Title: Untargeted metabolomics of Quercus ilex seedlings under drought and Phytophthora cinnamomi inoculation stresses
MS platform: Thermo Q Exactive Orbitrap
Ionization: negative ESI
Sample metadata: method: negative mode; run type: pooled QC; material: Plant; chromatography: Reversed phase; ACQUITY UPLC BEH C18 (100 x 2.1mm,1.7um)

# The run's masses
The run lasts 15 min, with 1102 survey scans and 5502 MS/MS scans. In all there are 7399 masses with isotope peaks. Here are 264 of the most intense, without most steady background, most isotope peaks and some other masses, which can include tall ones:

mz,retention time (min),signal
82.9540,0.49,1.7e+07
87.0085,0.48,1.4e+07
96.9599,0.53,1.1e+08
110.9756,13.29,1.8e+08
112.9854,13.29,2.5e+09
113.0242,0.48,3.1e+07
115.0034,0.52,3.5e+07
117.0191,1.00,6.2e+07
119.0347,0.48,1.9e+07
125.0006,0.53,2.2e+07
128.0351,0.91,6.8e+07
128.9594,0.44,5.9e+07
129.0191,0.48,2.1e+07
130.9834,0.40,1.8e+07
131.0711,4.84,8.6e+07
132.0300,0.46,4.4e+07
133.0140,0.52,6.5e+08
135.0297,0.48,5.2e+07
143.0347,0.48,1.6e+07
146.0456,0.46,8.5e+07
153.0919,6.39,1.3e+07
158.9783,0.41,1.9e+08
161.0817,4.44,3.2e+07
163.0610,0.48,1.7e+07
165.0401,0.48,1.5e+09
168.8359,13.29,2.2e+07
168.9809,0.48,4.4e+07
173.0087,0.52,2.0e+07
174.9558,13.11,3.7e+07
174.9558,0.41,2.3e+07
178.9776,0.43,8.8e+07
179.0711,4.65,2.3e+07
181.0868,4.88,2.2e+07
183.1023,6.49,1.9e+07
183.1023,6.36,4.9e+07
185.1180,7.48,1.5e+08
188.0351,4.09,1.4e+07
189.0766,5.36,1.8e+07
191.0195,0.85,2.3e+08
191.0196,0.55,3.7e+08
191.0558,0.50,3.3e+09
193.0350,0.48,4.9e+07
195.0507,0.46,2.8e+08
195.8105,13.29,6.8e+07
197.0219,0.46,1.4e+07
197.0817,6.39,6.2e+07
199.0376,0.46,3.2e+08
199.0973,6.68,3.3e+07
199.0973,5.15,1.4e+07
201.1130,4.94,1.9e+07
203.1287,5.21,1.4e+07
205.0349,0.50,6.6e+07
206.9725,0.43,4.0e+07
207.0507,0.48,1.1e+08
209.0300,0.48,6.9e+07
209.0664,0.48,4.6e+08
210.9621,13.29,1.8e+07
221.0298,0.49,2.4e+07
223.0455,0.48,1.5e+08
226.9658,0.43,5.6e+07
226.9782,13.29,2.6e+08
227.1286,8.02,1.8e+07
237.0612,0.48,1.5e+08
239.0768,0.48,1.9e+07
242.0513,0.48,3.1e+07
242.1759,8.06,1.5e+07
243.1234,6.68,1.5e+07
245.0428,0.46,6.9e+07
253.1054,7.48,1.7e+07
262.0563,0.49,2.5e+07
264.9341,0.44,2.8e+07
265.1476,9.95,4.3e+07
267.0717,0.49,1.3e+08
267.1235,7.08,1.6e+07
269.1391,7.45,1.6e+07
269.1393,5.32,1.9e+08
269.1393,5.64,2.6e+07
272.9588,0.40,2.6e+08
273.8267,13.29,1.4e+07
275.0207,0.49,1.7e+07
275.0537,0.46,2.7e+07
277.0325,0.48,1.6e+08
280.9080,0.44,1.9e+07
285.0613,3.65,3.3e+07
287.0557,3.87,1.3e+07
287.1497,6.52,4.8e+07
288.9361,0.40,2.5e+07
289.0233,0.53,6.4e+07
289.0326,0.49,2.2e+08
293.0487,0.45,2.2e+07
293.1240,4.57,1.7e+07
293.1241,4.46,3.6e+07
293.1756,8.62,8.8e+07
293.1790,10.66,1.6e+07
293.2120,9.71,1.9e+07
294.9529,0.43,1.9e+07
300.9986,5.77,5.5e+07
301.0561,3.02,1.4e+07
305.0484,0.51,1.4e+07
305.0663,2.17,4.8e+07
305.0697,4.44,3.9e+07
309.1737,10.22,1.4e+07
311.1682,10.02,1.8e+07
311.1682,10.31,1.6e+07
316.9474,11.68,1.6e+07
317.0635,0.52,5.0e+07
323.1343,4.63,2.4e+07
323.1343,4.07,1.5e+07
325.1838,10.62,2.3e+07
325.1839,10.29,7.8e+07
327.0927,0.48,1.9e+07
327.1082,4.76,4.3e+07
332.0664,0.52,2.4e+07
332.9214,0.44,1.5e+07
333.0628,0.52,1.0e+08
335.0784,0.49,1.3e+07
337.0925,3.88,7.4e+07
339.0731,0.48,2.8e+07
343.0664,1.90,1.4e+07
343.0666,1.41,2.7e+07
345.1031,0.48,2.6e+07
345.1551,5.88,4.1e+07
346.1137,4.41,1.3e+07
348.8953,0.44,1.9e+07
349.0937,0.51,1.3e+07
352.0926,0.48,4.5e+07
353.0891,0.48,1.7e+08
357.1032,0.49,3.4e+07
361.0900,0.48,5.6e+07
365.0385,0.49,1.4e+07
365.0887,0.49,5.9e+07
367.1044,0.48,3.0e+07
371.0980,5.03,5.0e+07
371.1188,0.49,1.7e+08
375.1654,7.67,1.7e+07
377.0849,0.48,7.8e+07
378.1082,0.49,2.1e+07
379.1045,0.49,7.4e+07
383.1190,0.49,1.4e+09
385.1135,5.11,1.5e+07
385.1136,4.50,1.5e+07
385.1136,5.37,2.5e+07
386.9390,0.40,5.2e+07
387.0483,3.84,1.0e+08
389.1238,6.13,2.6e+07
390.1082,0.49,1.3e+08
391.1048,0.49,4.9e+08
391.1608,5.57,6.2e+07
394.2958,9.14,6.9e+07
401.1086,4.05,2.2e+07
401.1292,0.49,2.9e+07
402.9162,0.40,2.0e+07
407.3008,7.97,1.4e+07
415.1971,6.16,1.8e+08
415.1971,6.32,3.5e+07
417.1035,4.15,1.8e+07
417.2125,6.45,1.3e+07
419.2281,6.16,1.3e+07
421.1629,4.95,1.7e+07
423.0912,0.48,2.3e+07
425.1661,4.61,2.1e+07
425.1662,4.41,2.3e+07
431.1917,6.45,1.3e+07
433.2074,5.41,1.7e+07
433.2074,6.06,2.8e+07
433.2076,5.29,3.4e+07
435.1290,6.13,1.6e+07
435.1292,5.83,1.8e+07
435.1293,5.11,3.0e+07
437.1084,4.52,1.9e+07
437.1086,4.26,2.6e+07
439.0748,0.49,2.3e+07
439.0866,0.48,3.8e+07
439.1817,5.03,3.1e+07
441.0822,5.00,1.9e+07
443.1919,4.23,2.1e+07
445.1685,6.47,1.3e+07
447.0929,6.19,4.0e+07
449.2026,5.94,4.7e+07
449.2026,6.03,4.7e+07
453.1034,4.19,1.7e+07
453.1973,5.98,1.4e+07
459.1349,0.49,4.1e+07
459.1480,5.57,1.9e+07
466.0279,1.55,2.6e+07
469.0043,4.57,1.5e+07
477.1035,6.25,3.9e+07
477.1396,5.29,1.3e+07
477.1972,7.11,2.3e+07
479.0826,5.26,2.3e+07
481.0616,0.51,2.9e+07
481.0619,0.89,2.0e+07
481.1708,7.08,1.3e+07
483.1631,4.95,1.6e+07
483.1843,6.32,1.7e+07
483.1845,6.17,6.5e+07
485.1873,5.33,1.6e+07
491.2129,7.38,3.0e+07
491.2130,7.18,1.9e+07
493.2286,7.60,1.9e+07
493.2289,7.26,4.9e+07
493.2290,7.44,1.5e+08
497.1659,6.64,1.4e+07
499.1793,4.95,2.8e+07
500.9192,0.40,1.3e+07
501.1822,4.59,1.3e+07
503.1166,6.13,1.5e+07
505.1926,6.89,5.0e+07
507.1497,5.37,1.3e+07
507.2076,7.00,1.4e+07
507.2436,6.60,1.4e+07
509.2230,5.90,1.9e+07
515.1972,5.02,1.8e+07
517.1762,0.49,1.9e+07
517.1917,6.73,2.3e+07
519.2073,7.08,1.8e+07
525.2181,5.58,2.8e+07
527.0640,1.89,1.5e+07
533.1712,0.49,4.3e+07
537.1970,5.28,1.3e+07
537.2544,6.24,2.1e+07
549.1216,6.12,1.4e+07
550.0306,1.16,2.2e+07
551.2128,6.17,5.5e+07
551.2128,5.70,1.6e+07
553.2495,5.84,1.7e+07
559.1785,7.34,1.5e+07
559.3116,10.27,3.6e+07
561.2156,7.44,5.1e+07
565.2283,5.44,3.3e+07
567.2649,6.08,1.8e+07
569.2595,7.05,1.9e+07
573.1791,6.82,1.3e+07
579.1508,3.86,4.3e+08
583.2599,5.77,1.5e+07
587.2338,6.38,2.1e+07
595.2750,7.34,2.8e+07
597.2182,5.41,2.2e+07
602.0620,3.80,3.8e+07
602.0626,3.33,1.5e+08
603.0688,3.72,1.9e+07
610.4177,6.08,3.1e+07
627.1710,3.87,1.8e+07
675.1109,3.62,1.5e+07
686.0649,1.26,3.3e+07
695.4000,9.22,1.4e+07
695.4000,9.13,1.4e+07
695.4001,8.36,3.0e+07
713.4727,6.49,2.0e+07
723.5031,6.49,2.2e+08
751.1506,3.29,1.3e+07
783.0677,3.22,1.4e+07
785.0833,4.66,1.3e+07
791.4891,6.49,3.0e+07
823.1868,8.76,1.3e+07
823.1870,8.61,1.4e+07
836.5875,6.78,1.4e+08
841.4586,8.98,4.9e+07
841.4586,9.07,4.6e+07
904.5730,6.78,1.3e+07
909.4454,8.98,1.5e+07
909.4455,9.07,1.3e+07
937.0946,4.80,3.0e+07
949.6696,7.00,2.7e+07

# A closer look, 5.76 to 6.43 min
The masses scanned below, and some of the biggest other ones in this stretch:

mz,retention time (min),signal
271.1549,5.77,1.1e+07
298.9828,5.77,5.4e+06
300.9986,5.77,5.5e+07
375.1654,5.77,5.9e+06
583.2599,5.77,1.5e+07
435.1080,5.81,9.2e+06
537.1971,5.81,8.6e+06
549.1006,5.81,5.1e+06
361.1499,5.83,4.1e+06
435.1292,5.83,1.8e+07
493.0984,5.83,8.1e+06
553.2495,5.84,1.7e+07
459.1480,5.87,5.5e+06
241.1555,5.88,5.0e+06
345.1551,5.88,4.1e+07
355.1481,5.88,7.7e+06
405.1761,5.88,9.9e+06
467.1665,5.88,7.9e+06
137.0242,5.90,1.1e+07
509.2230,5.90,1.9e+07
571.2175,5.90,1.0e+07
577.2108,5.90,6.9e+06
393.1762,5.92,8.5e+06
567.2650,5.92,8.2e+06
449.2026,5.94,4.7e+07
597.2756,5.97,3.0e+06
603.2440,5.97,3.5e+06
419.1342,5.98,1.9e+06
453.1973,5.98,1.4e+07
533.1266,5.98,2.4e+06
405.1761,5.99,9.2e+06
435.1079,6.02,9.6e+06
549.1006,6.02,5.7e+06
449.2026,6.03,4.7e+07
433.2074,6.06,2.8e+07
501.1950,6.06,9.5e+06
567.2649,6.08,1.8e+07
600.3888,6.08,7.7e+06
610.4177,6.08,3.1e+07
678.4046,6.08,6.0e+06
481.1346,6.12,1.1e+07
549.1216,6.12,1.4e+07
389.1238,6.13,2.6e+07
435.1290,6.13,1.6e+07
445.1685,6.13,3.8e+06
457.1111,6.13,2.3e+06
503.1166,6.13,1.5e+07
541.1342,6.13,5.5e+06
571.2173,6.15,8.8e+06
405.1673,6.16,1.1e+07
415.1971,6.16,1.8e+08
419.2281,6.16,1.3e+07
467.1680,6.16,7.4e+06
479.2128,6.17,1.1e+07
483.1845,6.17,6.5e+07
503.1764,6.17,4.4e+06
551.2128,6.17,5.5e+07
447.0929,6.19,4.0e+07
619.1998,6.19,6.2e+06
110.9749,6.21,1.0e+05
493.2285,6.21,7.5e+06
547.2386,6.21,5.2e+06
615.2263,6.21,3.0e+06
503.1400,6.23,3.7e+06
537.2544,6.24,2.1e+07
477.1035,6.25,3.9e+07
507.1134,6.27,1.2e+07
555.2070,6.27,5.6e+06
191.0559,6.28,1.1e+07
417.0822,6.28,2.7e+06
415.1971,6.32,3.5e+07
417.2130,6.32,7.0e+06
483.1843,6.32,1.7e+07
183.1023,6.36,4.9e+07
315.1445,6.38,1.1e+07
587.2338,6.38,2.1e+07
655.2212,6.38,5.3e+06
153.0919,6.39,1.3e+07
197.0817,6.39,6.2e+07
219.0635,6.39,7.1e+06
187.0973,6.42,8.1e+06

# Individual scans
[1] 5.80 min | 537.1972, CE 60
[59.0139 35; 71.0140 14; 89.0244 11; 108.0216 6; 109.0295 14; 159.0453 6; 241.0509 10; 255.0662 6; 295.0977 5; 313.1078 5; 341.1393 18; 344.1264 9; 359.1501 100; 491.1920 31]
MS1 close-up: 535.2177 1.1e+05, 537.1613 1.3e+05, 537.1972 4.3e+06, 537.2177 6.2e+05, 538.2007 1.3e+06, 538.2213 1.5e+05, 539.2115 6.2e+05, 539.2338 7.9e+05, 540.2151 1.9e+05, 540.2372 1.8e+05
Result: The ion is C26H33O12-. (p = 1.00). Likely class: Lignan glycosides.
Fragment ions:
- 59.0139 C2H3O2-
- 71.0140 C3H3O2-
- 89.0244 C3H5O3-
- 109.0295 C6H5O2-
- 159.0453 C10H7O2-
- 241.0509 C14H9O4-
- 255.0662 C15H11O4-
- 295.0977 C18H15O4-
- 313.1078 C18H17O5-
- 341.1393 C20H21O5-
- 359.1501 C20H23O6-
- 491.1920 C25H31O10- (loss of CH2O2)

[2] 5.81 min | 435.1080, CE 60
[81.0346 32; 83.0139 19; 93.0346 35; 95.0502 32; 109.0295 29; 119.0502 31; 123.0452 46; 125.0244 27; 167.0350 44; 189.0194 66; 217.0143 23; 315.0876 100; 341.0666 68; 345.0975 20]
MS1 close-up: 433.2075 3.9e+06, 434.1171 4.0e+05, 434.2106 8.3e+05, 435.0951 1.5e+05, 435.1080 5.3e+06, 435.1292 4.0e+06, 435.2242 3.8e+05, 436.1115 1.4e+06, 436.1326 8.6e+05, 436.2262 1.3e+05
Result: Ion C24H19O8-, likely [M-H]- of C24H20O8; structure open. (p = 0.98).
Fragment ions:
- 81.0346 C5H5O-
- 83.0139 C4H3O2-
- 93.0346 C6H5O-
- 95.0502 C6H7O-
- 109.0295 C6H5O2-
- 119.0502 C8H7O-
- 123.0452 C7H7O2-
- 125.0244 C6H5O3-
- 167.0350 C8H7O4-
- 315.0876 C17H15O6-
- 341.0666 C18H13O7- (loss of C6H6O)

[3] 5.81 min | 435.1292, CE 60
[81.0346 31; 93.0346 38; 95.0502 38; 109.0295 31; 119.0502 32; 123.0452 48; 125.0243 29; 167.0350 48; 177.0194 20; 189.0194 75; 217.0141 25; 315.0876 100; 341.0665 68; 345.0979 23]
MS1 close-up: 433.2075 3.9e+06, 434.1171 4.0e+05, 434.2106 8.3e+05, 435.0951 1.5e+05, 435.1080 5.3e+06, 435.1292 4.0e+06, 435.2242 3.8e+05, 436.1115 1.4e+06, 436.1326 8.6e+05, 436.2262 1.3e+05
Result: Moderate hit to Nothofagin, O=C(CCc1ccc(O)cc1)c1c(O)cc(O)c(C2OC(CO)C(O)C(O)C2O)c1O; C21H24O10 as [M-H]-. The formula is firmer than the structure. Belongs to Phenylpropanoids and polyketides / Linear 1,3-diarylpropanoids.
Fragment ions:
- 81.0346 C5H5O-
- 93.0346 C6H5O-
- 95.0502 C6H7O-
- 119.0502 C8H7O-
- 123.0452 C7H7O2-
- 125.0243 C6H5O3-
- 167.0350 C8H7O4-
- 315.0876 C17H15O6-
- 345.0979 C18H17O7- (loss of C3H6O3)

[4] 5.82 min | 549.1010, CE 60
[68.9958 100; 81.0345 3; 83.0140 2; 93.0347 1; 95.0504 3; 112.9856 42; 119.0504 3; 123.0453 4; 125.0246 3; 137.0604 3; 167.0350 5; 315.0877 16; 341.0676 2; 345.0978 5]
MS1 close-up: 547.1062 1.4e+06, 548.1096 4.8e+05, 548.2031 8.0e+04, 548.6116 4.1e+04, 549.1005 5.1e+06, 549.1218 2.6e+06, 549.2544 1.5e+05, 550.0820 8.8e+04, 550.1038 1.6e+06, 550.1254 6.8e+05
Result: Elutes with scan 2, and the two masses fit one molecule, C24H20O8, as [M-H]- there and [M+CF3COO]- here. That would make the ion C26H20F3O10-.
Fragment ions:
- 68.9958 CF3-
- 112.9856 C2F3O2-
- 167.0350 C8H7O4-
- 345.0978 C18H17O7-

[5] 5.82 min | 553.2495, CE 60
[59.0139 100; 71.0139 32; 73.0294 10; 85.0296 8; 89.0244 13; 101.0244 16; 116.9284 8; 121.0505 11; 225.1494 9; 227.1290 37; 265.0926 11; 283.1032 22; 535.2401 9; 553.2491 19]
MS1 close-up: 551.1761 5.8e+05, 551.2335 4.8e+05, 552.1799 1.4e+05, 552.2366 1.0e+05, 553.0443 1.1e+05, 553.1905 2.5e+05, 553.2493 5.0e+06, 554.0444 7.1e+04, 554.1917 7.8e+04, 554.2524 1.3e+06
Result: The ion is C24H41O14-. (p = 0.99).
Fragment ions:
- 59.0139 C2H3O2-
- 71.0139 C3H3O2-
- 73.0294 C3H5O2-
- 85.0296 C4H5O2-
- 89.0244 C3H5O3-
- 101.0244 C4H5O3-
- 121.0505 C4H9O4-
- 225.1494 C13H21O3-
- 227.1290 C12H19O4-
- 265.0926 C10H17O8-
- 283.1032 C10H19O9-
- 535.2401 C24H39O13- (loss of H2O)
- 553.2491 precursor

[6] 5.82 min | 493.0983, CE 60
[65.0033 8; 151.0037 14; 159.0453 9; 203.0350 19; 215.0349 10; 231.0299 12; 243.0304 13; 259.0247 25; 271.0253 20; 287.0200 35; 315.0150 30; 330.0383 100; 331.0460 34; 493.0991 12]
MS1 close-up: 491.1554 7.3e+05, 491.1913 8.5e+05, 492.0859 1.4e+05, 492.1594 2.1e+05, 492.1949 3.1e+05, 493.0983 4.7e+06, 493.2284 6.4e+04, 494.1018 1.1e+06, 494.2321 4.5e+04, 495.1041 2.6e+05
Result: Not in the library, but it fragments like Myricetin-3-O-galactoside (O=c1c(OC2OC(CO)C(O)C(O)C2O)c(-c2cc(O)c(O)c(O)c2)oc2cc(O)cc(O)c12) offset by +14.0157 = +CH2. Likely C22H22O13, observed as [M-H]-. Reads as one more CH2 (methylated form or homolog). The scaffold is a hypothesis.
Fragment ions:
- 65.0033 C4HO-
- 159.0453 C10H7O2-
- 203.0350 C11H7O4-
- 215.0349 C12H7O4-
- 231.0299 C12H7O5-
- 243.0304 C13H7O5-
- 259.0247 C13H7O6-
- 330.0383 C16H10O8-•
- 331.0460 C16H11O8-
- 493.0991 precursor

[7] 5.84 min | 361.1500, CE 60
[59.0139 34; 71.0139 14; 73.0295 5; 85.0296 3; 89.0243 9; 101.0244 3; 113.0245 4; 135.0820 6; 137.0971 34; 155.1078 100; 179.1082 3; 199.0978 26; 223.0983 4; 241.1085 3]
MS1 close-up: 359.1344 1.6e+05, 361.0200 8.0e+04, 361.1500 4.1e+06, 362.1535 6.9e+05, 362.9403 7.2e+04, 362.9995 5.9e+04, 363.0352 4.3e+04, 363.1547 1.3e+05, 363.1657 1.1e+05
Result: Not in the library, but it fragments like Deoxyloganic acid (Not validated) (CC1CCC2C(C(=O)O)=COC(OC3OC(CO)C(O)C(O)C3O)C12) offset by +2.0157 = +H2. Ion C16H25O9-, neutral C16H26O9. The formula is firmer than the structure.
Fragment ions:
- 59.0139 C2H3O2-
- 71.0139 C3H3O2-
- 73.0295 C3H5O2-
- 85.0296 C4H5O2-
- 89.0243 C3H5O3-
- 101.0244 C4H5O3-
- 113.0245 C5H5O3-
- 135.0820 C9H11O-
- 137.0971 C9H13O-
- 155.1078 C9H15O2-
- 179.1082 C11H15O2-
- 199.0978 C10H15O4-
- 223.0983 C12H15O4-

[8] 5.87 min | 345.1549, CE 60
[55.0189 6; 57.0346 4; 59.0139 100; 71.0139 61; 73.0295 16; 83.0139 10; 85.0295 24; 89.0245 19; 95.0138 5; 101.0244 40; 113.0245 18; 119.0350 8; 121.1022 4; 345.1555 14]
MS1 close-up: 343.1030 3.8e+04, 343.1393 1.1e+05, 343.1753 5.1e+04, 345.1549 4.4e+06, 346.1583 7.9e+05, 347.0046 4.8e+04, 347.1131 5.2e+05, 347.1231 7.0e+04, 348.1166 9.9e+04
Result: Ion C16H25O8-, likely [M-H]- of C16H26O8; structure open. (p = 0.99).
Fragment ions:
- 55.0189 C3H3O-
- 57.0346 C3H5O-
- 59.0139 C2H3O2-
- 71.0139 C3H3O2-
- 73.0295 C3H5O2-
- 83.0139 C4H3O2-
- 85.0295 C4H5O2-
- 89.0245 C3H5O3-
- 95.0138 C5H3O2-
- 101.0244 C4H5O3-
- 113.0245 C5H5O3-
- 119.0350 C4H7O4-
- 121.1022 C9H13-
- 345.1555 precursor

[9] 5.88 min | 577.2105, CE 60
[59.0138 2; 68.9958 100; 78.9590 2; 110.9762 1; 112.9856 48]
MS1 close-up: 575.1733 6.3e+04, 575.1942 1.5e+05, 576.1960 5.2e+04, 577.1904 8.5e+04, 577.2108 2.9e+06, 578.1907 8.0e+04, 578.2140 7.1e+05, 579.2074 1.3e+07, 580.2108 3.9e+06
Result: The ion is C23H38NaO15-. Another ion of the same compound would help confirm this. (p = 0.98).
Fragment ions:
- 68.9958 CH2NaO2-
- 112.9856 C2H2NaO4-

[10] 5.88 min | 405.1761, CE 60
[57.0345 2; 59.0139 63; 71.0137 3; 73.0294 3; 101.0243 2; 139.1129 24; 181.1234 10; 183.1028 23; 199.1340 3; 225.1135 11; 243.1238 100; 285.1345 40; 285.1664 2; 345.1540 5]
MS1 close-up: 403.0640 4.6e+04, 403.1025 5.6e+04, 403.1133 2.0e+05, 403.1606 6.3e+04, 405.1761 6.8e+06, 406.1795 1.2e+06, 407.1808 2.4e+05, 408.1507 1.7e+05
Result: The ion is C18H29O10-. (p = 1.00).
Fragment ions:
- 59.0139 C2H3O2-
- 139.1129 C9H15O-
- 181.1234 C11H17O2-
- 183.1028 C10H15O3-
- 225.1135 C12H17O4-
- 243.1238 C12H19O5-
- 285.1345 C14H21O6-

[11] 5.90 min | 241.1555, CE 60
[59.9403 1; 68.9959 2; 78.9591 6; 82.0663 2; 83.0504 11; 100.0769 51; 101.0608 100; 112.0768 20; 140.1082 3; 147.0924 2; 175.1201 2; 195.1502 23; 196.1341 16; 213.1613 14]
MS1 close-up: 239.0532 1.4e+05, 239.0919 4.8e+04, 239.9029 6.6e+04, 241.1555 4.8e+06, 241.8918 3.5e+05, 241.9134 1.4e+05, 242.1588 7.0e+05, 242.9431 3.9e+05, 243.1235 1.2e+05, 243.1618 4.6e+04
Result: The ion is C12H21N2O3-. (p = 0.97).
Fragment ions:
- 83.0504 C5H7O-
- 100.0769 C5H10NO-
- 101.0608 C5H9O2-
- 112.0768 C6H10NO-
- 195.1502 C11H19N2O- (loss of CH2O2)
- 196.1341 C11H18NO2- (loss of CH3NO)
- 213.1613 C11H21N2O2- (loss of CO)

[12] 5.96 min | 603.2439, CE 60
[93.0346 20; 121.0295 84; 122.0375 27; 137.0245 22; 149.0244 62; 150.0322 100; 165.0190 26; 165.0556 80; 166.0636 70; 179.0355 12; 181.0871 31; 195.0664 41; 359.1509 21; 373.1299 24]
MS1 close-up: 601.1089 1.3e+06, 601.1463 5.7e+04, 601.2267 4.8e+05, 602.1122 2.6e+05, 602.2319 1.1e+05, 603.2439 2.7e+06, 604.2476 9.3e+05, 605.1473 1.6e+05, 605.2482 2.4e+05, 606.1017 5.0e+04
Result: Ion C31H39O12-, likely [M-H]- of C31H40O12; structure open. (p = 0.97). Likely class: Dibenzylbutane lignans.
Fragment ions:
- 93.0346 C6H5O-
- 121.0295 C7H5O2-
- 122.0375 C7H6O2-•
- 137.0245 C7H5O3-
- 149.0244 C8H5O3-
- 150.0322 C8H6O3-•
- 165.0190 C8H5O4-
- 165.0556 C9H9O3-
- 166.0636 C9H10O3-•
- 179.0355 C9H7O4-
- 181.0871 C10H13O3-
- 195.0664 C10H11O4-
- 359.1509 C20H23O6-
- 373.1299 C20H21O7-
Candidates for C31H40O12 [M-H]-, with the chance of each:
- COc1cc(C(O)C(CO)Oc2ccc(C(O)C(CO)Oc3c(OC)cc(CCCO)cc3OC)cc2OC)ccc1O, p=0.18
- COc1cc(C(O)C(CO)Oc2c(OC)cc(C(O)C(CO)Oc3ccc(CCCO)cc3OC)cc2OC)ccc1O (in silico), p=0.11
- none of these, p=0.71

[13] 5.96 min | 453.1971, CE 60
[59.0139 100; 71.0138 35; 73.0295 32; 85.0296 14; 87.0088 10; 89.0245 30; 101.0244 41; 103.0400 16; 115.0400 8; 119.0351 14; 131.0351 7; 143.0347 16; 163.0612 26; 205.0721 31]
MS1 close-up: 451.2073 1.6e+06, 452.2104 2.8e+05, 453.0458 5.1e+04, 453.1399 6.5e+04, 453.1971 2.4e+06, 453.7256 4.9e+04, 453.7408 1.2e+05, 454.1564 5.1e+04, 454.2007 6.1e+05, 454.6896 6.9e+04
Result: The ion is C19H33O12-. (p = 1.00).
Fragment ions:
- 59.0139 C2H3O2-
- 71.0138 C3H3O2-
- 73.0295 C3H5O2-
- 85.0296 C4H5O2-
- 87.0088 C3H3O3-
- 89.0245 C3H5O3-
- 101.0244 C4H5O3-
- 103.0400 C4H7O3-
- 115.0400 C5H7O3-
- 119.0351 C4H7O4-
- 131.0351 C5H7O4-
- 143.0347 C6H7O4-
- 163.0612 C6H11O5-
- 205.0721 C8H13O6-

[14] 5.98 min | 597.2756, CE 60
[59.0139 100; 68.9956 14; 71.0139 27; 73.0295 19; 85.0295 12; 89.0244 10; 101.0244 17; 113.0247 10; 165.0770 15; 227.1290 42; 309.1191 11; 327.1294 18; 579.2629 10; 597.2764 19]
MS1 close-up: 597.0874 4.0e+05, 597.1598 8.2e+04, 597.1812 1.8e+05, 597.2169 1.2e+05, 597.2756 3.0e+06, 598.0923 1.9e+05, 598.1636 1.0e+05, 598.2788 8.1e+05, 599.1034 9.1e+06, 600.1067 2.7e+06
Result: The ion is C26H45O15-. (p = 1.00).
Fragment ions:
- 59.0139 C2H3O2-
- 71.0139 C3H3O2-
- 73.0295 C3H5O2-
- 85.0295 C4H5O2-
- 89.0244 C3H5O3-
- 101.0244 C4H5O3-
- 113.0247 C5H5O3-
- 165.0770 C6H13O5-
- 227.1290 C12H19O4-
- 309.1191 C12H21O9-
- 327.1294 C12H23O10-
- 597.2764 precursor

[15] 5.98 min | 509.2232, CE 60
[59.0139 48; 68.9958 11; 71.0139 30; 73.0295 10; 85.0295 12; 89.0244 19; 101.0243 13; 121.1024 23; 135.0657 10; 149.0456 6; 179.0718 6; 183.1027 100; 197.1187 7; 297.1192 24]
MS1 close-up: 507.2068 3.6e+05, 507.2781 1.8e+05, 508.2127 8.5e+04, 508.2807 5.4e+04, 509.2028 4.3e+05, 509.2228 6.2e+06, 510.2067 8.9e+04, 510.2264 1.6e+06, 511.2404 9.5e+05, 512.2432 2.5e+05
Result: The ion is C22H37O13-. (p = 1.00).
Fragment ions:
- 59.0139 C2H3O2-
- 71.0139 C3H3O2-
- 73.0295 C3H5O2-
- 85.0295 C4H5O2-
- 89.0244 C3H5O3-
- 101.0243 C4H5O3-
- 121.1024 C9H13-
- 135.0657 C5H11O4-
- 149.0456 C5H9O5-
- 179.0718 C10H11O3-
- 183.1027 C10H15O3-
- 197.1187 C11H17O3-
- 297.1192 C11H21O9-

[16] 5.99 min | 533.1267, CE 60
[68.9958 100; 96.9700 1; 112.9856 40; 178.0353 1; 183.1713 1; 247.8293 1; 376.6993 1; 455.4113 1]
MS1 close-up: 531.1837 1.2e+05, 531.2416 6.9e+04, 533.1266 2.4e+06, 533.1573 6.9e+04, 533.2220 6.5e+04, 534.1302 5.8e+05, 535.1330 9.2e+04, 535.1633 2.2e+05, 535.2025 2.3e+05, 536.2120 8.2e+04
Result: Ion C23H24F3O11-, likely [M+CF3COO]- of C21H24O9; structure open. (p = 0.92). Likely class: Organooxygen compounds. Another ion of the same compound would help confirm this.
Fragment ions:
- 68.9958 CF3-
- 112.9856 C2F3O2-

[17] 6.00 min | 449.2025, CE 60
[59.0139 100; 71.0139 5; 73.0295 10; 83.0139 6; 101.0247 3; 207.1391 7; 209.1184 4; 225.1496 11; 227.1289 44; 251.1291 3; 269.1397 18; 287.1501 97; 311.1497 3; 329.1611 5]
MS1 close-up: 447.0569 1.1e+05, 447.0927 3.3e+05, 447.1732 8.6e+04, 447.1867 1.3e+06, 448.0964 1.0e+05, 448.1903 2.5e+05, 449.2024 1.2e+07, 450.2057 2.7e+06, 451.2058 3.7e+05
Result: Ion C20H33O11-, likely [M-H]- of C20H34O11; structure open. (p = 0.98).
Fragment ions:
- 59.0139 C2H3O2-
- 71.0139 C3H3O2-
- 73.0295 C3H5O2-
- 83.0139 C4H3O2-
- 207.1391 C13H19O2-
- 209.1184 C12H17O3-
- 225.1496 C13H21O3-
- 227.1289 C12H19O4-
- 269.1397 C14H21O5-
- 287.1501 C14H23O6-
- 329.1611 C16H25O7-

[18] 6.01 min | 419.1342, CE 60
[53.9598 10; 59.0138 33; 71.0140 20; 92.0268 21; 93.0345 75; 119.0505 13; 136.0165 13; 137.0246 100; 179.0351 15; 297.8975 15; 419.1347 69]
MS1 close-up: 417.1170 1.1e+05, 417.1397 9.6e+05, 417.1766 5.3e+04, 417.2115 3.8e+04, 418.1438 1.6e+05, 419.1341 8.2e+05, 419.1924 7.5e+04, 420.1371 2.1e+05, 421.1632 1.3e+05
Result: Appears at about the same time as scan 16, and the two masses fit one molecule, C21H24O9, as [M+CF3COO]- there and [M-H]- here. That would make the ion C21H23O9-.
Fragment ions:
- 59.0138 C2H3O2-
- 71.0140 C3H3O2-
- 92.0268 C6H4O-•
- 93.0345 C6H5O-
- 119.0505 C8H7O-
- 136.0165 C7H4O3-•
- 137.0246 C7H5O3-
- 179.0351 C9H7O4-
- 419.1347 precursor
Candidates for C21H24O9 [M-H]-, with the chance of each:
- O=C(OCC1OC(OCCc2ccc(O)cc2)C(O)C(O)C1O)c1ccc(O)cc1 (in silico), p=0.20
- O=C(OC1C(OCCc2ccc(O)cc2)OC(CO)C(O)C1O)c1ccc(O)cc1, p=0.04
- none of these, p=0.76

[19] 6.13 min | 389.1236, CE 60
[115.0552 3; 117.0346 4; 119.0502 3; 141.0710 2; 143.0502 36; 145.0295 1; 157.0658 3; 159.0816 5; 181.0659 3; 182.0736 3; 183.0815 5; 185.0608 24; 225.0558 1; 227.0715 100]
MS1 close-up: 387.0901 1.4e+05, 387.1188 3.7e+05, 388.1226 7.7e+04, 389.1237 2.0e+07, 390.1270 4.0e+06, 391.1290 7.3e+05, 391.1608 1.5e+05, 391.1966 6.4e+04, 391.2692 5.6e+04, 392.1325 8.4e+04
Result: Neutral formula C20H22O8 ([M-H]-); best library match Piceid, SMILES OCC1OC(Oc2cc(O)cc(C=Cc3ccc(O)cc3)c2)C(O)C(O)C1O. Regioisomers cannot be ruled out by MS2. Compound class: Phenylpropanoids and polyketides / Stilbenes.
Fragment ions:
- 119.0502 C8H7O-
- 141.0710 C11H9-
- 143.0502 C10H7O-
- 157.0658 C11H9O-
- 159.0816 C11H11O-
- 181.0659 C13H9O-
- 183.0815 C13H11O-
- 185.0608 C12H9O2-
- 225.0558 C14H9O3-
- 227.0715 C14H11O3-

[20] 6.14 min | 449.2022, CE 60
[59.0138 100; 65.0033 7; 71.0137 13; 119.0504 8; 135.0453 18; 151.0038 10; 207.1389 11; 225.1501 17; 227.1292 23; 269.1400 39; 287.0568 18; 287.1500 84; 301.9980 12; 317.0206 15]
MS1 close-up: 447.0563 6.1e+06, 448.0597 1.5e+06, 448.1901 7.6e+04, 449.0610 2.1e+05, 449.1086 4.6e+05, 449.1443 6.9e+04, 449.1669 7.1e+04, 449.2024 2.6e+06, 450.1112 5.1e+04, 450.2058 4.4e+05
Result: The ion is C20H33O11-. (p = 0.99).
Fragment ions:
- 59.0138 C2H3O2-
- 65.0033 C4HO-
- 71.0137 C3H3O2-
- 119.0504 C8H7O-
- 135.0453 C8H7O2-
- 207.1389 C13H19O2-
- 225.1501 C13H21O3-
- 227.1292 C12H19O4-
- 269.1400 C14H21O5-
- 287.1500 C14H23O6-

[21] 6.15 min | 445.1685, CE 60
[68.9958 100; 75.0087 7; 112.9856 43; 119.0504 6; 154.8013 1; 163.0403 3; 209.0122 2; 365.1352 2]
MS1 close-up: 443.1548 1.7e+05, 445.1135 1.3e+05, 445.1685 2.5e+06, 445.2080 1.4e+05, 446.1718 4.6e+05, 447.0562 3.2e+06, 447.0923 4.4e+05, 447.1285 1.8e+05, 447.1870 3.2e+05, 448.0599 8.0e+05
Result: The ion is C18H30NaO11-. Another ion of the same compound would help confirm this. (p = 0.92).
Fragment ions:
- 68.9958 CH2NaO2-
- 75.0087 C2H3O3-
- 112.9856 C2H2NaO4-
- 119.0504 C8H7O-

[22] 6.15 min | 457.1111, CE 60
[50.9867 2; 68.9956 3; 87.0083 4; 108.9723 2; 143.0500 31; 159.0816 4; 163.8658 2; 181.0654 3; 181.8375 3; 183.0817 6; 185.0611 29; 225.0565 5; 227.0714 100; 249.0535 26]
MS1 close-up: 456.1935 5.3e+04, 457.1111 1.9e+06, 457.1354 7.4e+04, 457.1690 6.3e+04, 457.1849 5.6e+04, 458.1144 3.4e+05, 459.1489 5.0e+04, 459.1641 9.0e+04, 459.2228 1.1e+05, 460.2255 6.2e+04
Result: Elutes with scan 19, and the two masses fit one molecule, C20H22O8, as [M-H]- there and [M-H+HCOONa]- here. [M-H+HCOONa]- of C20H22O8; probably Piceid, OCC1OC(Oc2cc(O)cc(C=Cc3ccc(O)cc3)c2)C(O)C(O)C1O or a near isomer. Another ion of the same compound would help confirm this. (p = 0.71).
Fragment ions:
- 143.0500 C10H7O-
- 183.0817 C13H11O-
- 185.0611 C12H9O2-
- 225.0565 C14H9O3-
- 227.0714 C14H11O3-
- 249.0535 C14H10NaO3-

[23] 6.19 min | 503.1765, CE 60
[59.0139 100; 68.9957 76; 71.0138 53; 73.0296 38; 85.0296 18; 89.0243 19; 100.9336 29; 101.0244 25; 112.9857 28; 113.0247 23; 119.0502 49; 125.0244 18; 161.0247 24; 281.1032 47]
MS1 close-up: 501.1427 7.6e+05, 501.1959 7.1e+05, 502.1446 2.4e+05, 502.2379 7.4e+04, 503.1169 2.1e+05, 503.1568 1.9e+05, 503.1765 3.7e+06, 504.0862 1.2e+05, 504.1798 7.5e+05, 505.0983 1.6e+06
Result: Ion C22H31O13-, likely [M-H]- of C22H32O13; structure open. (p = 0.76).
Fragment ions:
- 59.0139 C2H3O2-
- 71.0138 C3H3O2-
- 73.0296 C3H5O2-
- 85.0296 C4H5O2-
- 89.0243 C3H5O3-
- 101.0244 C4H5O3-
- 113.0247 C5H5O3-
- 119.0502 C8H7O-
- 125.0244 C6H5O3-
- 161.0247 C9H5O3-
- 281.1032 C14H17O6-

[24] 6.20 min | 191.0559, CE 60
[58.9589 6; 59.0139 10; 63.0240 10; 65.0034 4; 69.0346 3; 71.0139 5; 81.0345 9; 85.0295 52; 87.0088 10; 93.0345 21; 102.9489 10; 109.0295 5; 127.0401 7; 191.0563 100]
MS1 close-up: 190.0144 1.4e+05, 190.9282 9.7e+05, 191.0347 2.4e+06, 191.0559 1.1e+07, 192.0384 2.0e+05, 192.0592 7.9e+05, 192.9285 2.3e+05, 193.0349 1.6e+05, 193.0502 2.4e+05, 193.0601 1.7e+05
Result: Level 3: C7H12O6 | [M-H]- | Quinic acid or isomer | O=C(O)C1(O)CC(O)C(O)C(O)C1. Belongs to Organic oxygen compounds > Organooxygen compounds.
Fragment ions:
- 59.0139 C2H3O2-
- 69.0346 C4H5O-
- 71.0139 C3H3O2-
- 81.0345 C5H5O-
- 85.0295 C4H5O2-
- 87.0088 C3H3O3-
- 93.0345 C6H5O-
- 109.0295 C6H5O2-
- 127.0401 C6H7O3- (loss of CH2O2 + H2O)
- 191.0563 precursor

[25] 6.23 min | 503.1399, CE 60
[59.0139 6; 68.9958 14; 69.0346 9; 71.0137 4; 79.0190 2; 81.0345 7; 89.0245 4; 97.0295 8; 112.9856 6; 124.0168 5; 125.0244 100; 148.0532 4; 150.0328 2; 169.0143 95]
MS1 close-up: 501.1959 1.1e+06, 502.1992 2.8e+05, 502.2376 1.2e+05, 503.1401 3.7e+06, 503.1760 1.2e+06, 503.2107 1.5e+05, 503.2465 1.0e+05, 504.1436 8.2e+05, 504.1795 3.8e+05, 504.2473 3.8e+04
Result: Ion C21H27O14-, likely [M-H]- of C21H28O14; structure open. (p = 0.83).
Fragment ions:
- 59.0139 C2H3O2-
- 69.0346 C4H5O-
- 81.0345 C5H5O-
- 89.0245 C3H5O3-
- 97.0295 C5H5O2-
- 125.0244 C6H5O3-
- 169.0143 C7H5O5-

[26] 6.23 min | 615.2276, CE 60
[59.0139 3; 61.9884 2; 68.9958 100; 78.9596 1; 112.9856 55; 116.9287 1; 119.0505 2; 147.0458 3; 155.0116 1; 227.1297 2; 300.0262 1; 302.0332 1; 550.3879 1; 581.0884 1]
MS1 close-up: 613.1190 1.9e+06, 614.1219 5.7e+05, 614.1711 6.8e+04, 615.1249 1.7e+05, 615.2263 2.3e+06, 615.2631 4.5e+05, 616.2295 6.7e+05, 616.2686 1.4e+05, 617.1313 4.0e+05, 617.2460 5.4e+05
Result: Tentative composition C28H39O15-. Another ion of the same compound would help confirm this. Some main peaks are unassigned, so the spectrum may be mixed.

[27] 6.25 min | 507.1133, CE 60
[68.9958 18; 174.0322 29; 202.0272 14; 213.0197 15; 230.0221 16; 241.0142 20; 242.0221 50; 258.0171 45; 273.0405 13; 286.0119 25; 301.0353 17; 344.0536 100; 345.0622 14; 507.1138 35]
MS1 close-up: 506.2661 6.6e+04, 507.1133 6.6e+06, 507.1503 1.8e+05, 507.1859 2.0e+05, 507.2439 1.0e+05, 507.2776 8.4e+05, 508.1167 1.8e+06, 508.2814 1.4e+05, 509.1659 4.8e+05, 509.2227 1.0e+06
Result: Tentatively Syringetin-3-O-glucoside, COc1cc(-c2oc3cc(O)cc(O)c3c(=O)c2OC2OC(CO)C(O)C(O)C2O)cc(OC)c1O or a related isomer (C23H24O13, [M-H]-). (p = 0.52). Likely class: Flavonoids.
Fragment ions:
- 174.0322 C10H6O3-•
- 202.0272 C11H6O4-•
- 273.0405 C14H9O6-
- 301.0353 C15H9O7-
- 344.0536 C17H12O8-•
- 345.0622 C17H13O8-
- 507.1138 precursor
Candidates for C23H24O13 [M-H]-, with the chance of each:
- Syringetin-3-O-glucoside, COc1cc(-c2oc3cc(O)cc(O)c3c(=O)c2OC2OC(CO)C(O)C(O)C2O)cc(OC)c1O, p=0.20
- none of these, p=0.80

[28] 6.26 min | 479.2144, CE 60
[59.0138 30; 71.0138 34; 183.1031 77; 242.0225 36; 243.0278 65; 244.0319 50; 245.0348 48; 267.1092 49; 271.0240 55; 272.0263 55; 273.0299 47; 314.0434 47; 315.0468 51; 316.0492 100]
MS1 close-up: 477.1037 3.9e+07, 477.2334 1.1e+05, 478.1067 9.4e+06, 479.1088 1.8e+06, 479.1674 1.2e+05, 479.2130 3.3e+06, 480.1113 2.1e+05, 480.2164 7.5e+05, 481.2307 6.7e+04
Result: Tentative composition C21H35O12-. A better scan would help confirm this.

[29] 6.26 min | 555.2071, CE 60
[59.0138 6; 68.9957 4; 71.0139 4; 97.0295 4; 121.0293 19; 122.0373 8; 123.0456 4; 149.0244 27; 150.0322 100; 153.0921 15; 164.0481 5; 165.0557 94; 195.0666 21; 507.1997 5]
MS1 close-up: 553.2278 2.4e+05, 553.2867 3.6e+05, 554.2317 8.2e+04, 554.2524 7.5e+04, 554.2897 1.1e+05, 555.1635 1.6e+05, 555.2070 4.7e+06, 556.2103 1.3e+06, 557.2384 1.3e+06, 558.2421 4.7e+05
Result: Tentative composition C26H35O13-. (p = 0.64).
Fragment ions:
- 59.0138 C2H3O2-
- 97.0295 C5H5O2-
- 121.0293 C7H5O2-
- 123.0456 C7H7O2-
- 149.0244 C8H5O3-
- 150.0322 C8H6O3-•
- 153.0921 C9H13O2-
- 165.0557 C9H9O3-
- 195.0666 C10H11O4-

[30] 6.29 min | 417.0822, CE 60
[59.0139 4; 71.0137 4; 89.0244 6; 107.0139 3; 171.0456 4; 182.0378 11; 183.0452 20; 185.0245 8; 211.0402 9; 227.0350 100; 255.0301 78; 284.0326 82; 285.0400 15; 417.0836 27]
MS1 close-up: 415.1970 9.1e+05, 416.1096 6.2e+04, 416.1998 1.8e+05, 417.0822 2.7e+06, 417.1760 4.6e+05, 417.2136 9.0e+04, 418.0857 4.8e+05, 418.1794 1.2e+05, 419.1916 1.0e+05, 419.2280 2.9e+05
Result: [M-H]- of C20H18O10; probably Juglanin, O=c1c(OC2OC(CO)C(O)C2O)c(-c2ccc(O)cc2)oc2cc(O)cc(O)c12 or a near isomer. (p = 0.82). Likely class: Flavonoids.
Fragment ions:
- 71.0137 C3H3O2-
- 89.0244 C3H5O3-
- 183.0452 C12H7O2-
- 211.0402 C13H7O3-
- 227.0350 C13H7O4-
- 284.0326 C15H8O6-•
- 285.0400 C15H9O6-
- 417.0836 precursor
Candidates for C20H18O10 [M-H]-, with the chance of each:
- Juglanin, O=c1c(OC2OC(CO)C(O)C2O)c(-c2ccc(O)cc2)oc2cc(O)cc(O)c12, p=0.20
- Kaempferol-3-O-arabinoside, O=c1c(OC2OCC(O)C(O)C2O)c(-c2ccc(O)cc2)oc2cc(O)cc(O)c12, p=0.14
- none of these, p=0.66

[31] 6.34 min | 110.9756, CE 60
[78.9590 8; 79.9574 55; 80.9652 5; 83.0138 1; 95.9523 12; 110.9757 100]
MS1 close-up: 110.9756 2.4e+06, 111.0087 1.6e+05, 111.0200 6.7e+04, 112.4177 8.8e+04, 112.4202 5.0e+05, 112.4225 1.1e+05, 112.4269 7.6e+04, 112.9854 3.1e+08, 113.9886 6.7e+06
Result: Likely Methyl bisulfate, COS(=O)(=O)O (CH4O4S, [M-H]-). (p = 0.81). Likely class: Organic sulfuric acids and derivatives.
Fragment ions:
- 80.9652 HO3S- (loss of CH2O)
- 110.9757 precursor
Candidates for CH4O4S [M-H]-, with the chance of each:
- Methyl bisulfate, COS(=O)(=O)O, p=0.81
- none of these, p=0.19

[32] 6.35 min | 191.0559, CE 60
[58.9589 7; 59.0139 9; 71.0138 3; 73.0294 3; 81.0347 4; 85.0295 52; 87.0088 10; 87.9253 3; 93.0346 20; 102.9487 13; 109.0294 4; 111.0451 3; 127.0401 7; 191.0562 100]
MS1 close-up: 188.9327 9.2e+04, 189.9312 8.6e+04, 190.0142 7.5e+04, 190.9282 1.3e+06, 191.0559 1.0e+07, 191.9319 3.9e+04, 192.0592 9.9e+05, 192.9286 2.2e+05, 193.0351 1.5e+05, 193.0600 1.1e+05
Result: [M-H]- of Quinic acid (C7H12O6); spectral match. C(=O)(O)C1(O)CC(O)C(O)C(O)C1. Belongs to Organic oxygen compounds / Organooxygen compounds.
Fragment ions:
- 59.0139 C2H3O2- acetate or sugar cross-ring ion
- 71.0138 C3H3O2-
- 73.0294 C3H5O2-
- 81.0347 C5H5O-
- 85.0295 C4H5O2-
- 87.0088 C3H3O3-
- 93.0346 C6H5O-
- 109.0294 C6H5O2-
- 111.0451 C6H7O2- (loss of CH4O4)
- 127.0401 C6H7O3- (loss of CH2O2 + H2O)
- 191.0562 precursor

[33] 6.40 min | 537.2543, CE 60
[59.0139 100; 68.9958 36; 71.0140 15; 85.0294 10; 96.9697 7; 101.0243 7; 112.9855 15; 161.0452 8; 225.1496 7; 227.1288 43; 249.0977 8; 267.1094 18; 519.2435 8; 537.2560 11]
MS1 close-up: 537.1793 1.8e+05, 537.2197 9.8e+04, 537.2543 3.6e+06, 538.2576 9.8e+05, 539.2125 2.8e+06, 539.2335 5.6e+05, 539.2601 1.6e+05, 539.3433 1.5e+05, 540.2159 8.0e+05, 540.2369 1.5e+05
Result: Ion C24H41O13-, likely [M-H]- of C24H42O13; structure open. (p = 0.96).
Fragment ions:
- 59.0139 C2H3O2-
- 71.0140 C3H3O2-
- 85.0294 C4H5O2-
- 101.0243 C4H5O3-
- 161.0452 C6H9O5-
- 225.1496 C13H21O3-
- 227.1288 C12H19O4-
- 249.0977 C10H17O7-
- 267.1094 C10H19O8-
- 519.2435 C24H39O12- (loss of H2O)
- 537.2560 precursor

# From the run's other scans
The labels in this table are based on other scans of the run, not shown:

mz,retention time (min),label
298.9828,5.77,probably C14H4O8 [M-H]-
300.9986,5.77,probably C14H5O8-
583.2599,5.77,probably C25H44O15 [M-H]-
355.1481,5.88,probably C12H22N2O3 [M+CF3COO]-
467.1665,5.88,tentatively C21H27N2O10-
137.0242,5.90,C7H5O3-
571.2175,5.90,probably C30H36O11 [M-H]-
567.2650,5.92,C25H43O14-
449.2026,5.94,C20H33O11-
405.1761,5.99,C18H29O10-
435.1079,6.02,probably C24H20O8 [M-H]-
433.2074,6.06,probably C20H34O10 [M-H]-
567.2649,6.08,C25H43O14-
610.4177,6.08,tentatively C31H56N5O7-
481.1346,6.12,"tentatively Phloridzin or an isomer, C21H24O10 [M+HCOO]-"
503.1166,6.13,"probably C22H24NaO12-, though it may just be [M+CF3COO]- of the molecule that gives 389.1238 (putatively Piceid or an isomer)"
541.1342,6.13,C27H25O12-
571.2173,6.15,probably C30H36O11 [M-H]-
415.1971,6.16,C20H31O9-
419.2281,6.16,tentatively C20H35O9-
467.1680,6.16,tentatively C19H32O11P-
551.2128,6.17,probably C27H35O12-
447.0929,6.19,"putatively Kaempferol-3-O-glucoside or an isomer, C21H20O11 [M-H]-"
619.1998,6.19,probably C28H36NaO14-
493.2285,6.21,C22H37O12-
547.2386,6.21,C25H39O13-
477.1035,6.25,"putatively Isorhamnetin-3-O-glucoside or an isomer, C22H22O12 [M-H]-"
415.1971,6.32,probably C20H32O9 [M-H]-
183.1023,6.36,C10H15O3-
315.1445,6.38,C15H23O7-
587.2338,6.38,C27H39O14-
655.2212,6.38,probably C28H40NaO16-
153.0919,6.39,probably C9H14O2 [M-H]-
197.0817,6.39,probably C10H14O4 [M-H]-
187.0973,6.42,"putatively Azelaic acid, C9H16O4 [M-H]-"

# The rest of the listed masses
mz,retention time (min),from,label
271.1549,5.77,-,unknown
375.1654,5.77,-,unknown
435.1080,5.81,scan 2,probably C24H20O8 [M-H]-
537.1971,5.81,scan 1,C26H33O12-
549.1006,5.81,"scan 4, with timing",probably [M+CF3COO]- of the molecule that gives 435.1080 (C24H20O8)
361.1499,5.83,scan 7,C16H25O9-
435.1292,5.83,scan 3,"tentatively Nothofagin or an isomer, C21H24O10 [M-H]-"
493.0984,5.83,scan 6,probably C22H22O13 [M-H]-
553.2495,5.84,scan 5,C24H41O14-
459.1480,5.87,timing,probably [M+CF3COO]- of the molecule that gives 345.1551 (C16H26O8)
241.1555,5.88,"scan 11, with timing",probably [M-H]- of the molecule that gives 355.1481 (C12H22N2O3)
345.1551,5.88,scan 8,probably C16H26O8 [M-H]-
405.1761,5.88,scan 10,C18H29O10-
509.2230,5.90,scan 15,C22H37O13-
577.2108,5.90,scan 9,probably C23H38NaO15-
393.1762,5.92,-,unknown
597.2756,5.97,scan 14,C26H45O15-
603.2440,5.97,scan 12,probably C31H40O12 [M-H]-
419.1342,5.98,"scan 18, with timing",probably [M-H]- of the molecule that gives 533.1266 (C21H24O9)
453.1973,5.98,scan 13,C19H33O12-
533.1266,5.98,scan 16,probably C21H24O9 [M+CF3COO]-
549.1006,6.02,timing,probably [M+CF3COO]- of the molecule that gives 435.1079 (C24H20O8)
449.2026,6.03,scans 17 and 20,probably C20H34O11 [M-H]-
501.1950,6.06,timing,probably [M-H+HCOONa]- of the molecule that gives 433.2074 (C20H34O10)
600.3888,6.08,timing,probably [M+Cl]- of the molecule that gives 610.4177 (tentatively C30H55N5O5)
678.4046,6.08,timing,probably [M+HCOO+HCOONa]- of the molecule that gives 610.4177 (tentatively C30H55N5O5)
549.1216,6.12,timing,probably [M+HCOO+HCOONa]- of the molecule that gives 481.1346 (tentatively Phloridzin or an isomer)
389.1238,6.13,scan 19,"putatively Piceid or an isomer, C20H22O8 [M-H]-"
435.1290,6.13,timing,probably [M+HCOO]- of the molecule that gives 389.1238 (putatively Piceid or an isomer)
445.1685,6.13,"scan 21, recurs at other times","probably C18H30NaO11- (perhaps background, or a peak's tail)"
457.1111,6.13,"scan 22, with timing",probably [M-H+HCOONa]- of the molecule that gives 389.1238 (putatively Piceid or an isomer)
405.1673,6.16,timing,probably [M+Cl]- of the molecule that gives 415.1971 (C19H30O7)
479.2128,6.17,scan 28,tentatively C21H35O12-
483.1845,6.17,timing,probably [M+HCOO+HCOONa]- of the molecule that gives 415.1971 (C19H30O7)
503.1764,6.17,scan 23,probably C22H32O13 [M-H]-
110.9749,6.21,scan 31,"likely Methyl bisulfate, CH4O4S [M-H]-"
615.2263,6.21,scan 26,tentatively C28H39O15- (the spectrum may be mixed)
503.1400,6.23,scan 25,probably C21H28O14 [M-H]-
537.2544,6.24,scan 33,probably C24H42O13 [M-H]-
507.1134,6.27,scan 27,"tentatively Syringetin-3-O-glucoside or an isomer, C23H24O13 [M-H]-"
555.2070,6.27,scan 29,tentatively C26H35O13-
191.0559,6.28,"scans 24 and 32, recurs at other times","putatively Quinic acid, C7H12O6 [M-H]- (perhaps background, or a peak's tail)"
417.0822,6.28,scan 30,"likely Juglanin or an isomer, C20H18O10 [M-H]-"
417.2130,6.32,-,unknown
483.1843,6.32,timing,probably [M-H+HCOONa]- of the molecule that gives 415.1971 (C20H32O9)
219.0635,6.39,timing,probably [M+Na-2H]- of the molecule that gives 197.0817 (C10H14O4)

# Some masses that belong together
- At 5.81 min, 2 masses probably come from one molecule, C24H20O8: 435.1080 [M-H]- and 549.1006 [M+CF3COO]-.
- At 5.88 min, 2 masses probably come from one molecule, C16H26O8: 345.1551 [M-H]- and 459.1480 [M+CF3COO]-.
- At 5.88 min, 2 masses probably come from one molecule, C12H22N2O3: 355.1481 [M+CF3COO]- and 241.1555 [M-H]-.
- At 5.98 min, 2 masses probably come from one molecule, C21H24O9: 533.1266 [M+CF3COO]- and 419.1342 [M-H]-.
- At 6.02 min, 2 masses probably come from one molecule, C24H20O8: 435.1079 [M-H]- and 549.1006 [M+CF3COO]-.
- At 6.06 min, 2 masses probably come from one molecule, C20H34O10: 433.2074 [M-H]- and 501.1950 [M-H+HCOONa]-.
- At 6.08 min, 3 masses probably come from one molecule, C30H55N5O5: 610.4177 [M+HCOO]-, 600.3888 [M+Cl]- and 678.4046 [M+HCOO+HCOONa]-.
- At 6.12 min, 2 masses probably come from one molecule, tentatively Phloridzin or an isomer (C21H24O10): 481.1346 [M+HCOO]- and 549.1216 [M+HCOO+HCOONa]-.
- At 6.13 min, 3 masses probably come from one molecule, putatively Piceid or an isomer (C20H22O8): 389.1238 [M-H]-, 435.1290 [M+HCOO]- and 457.1111 [M-H+HCOONa]-.
- At 6.16 min, 3 masses probably come from one molecule, C19H30O7: 415.1971 [M+HCOO]-, 405.1673 [M+Cl]- and 483.1845 [M+HCOO+HCOONa]-.
- At 6.32 min, 2 masses probably come from one molecule, C20H32O9: 415.1971 [M-H]- and 483.1843 [M-H+HCOONa]-.
- At 6.39 min, 2 masses probably come from one molecule, C10H14O4: 197.0817 [M-H]- and 219.0635 [M+Na-2H]-.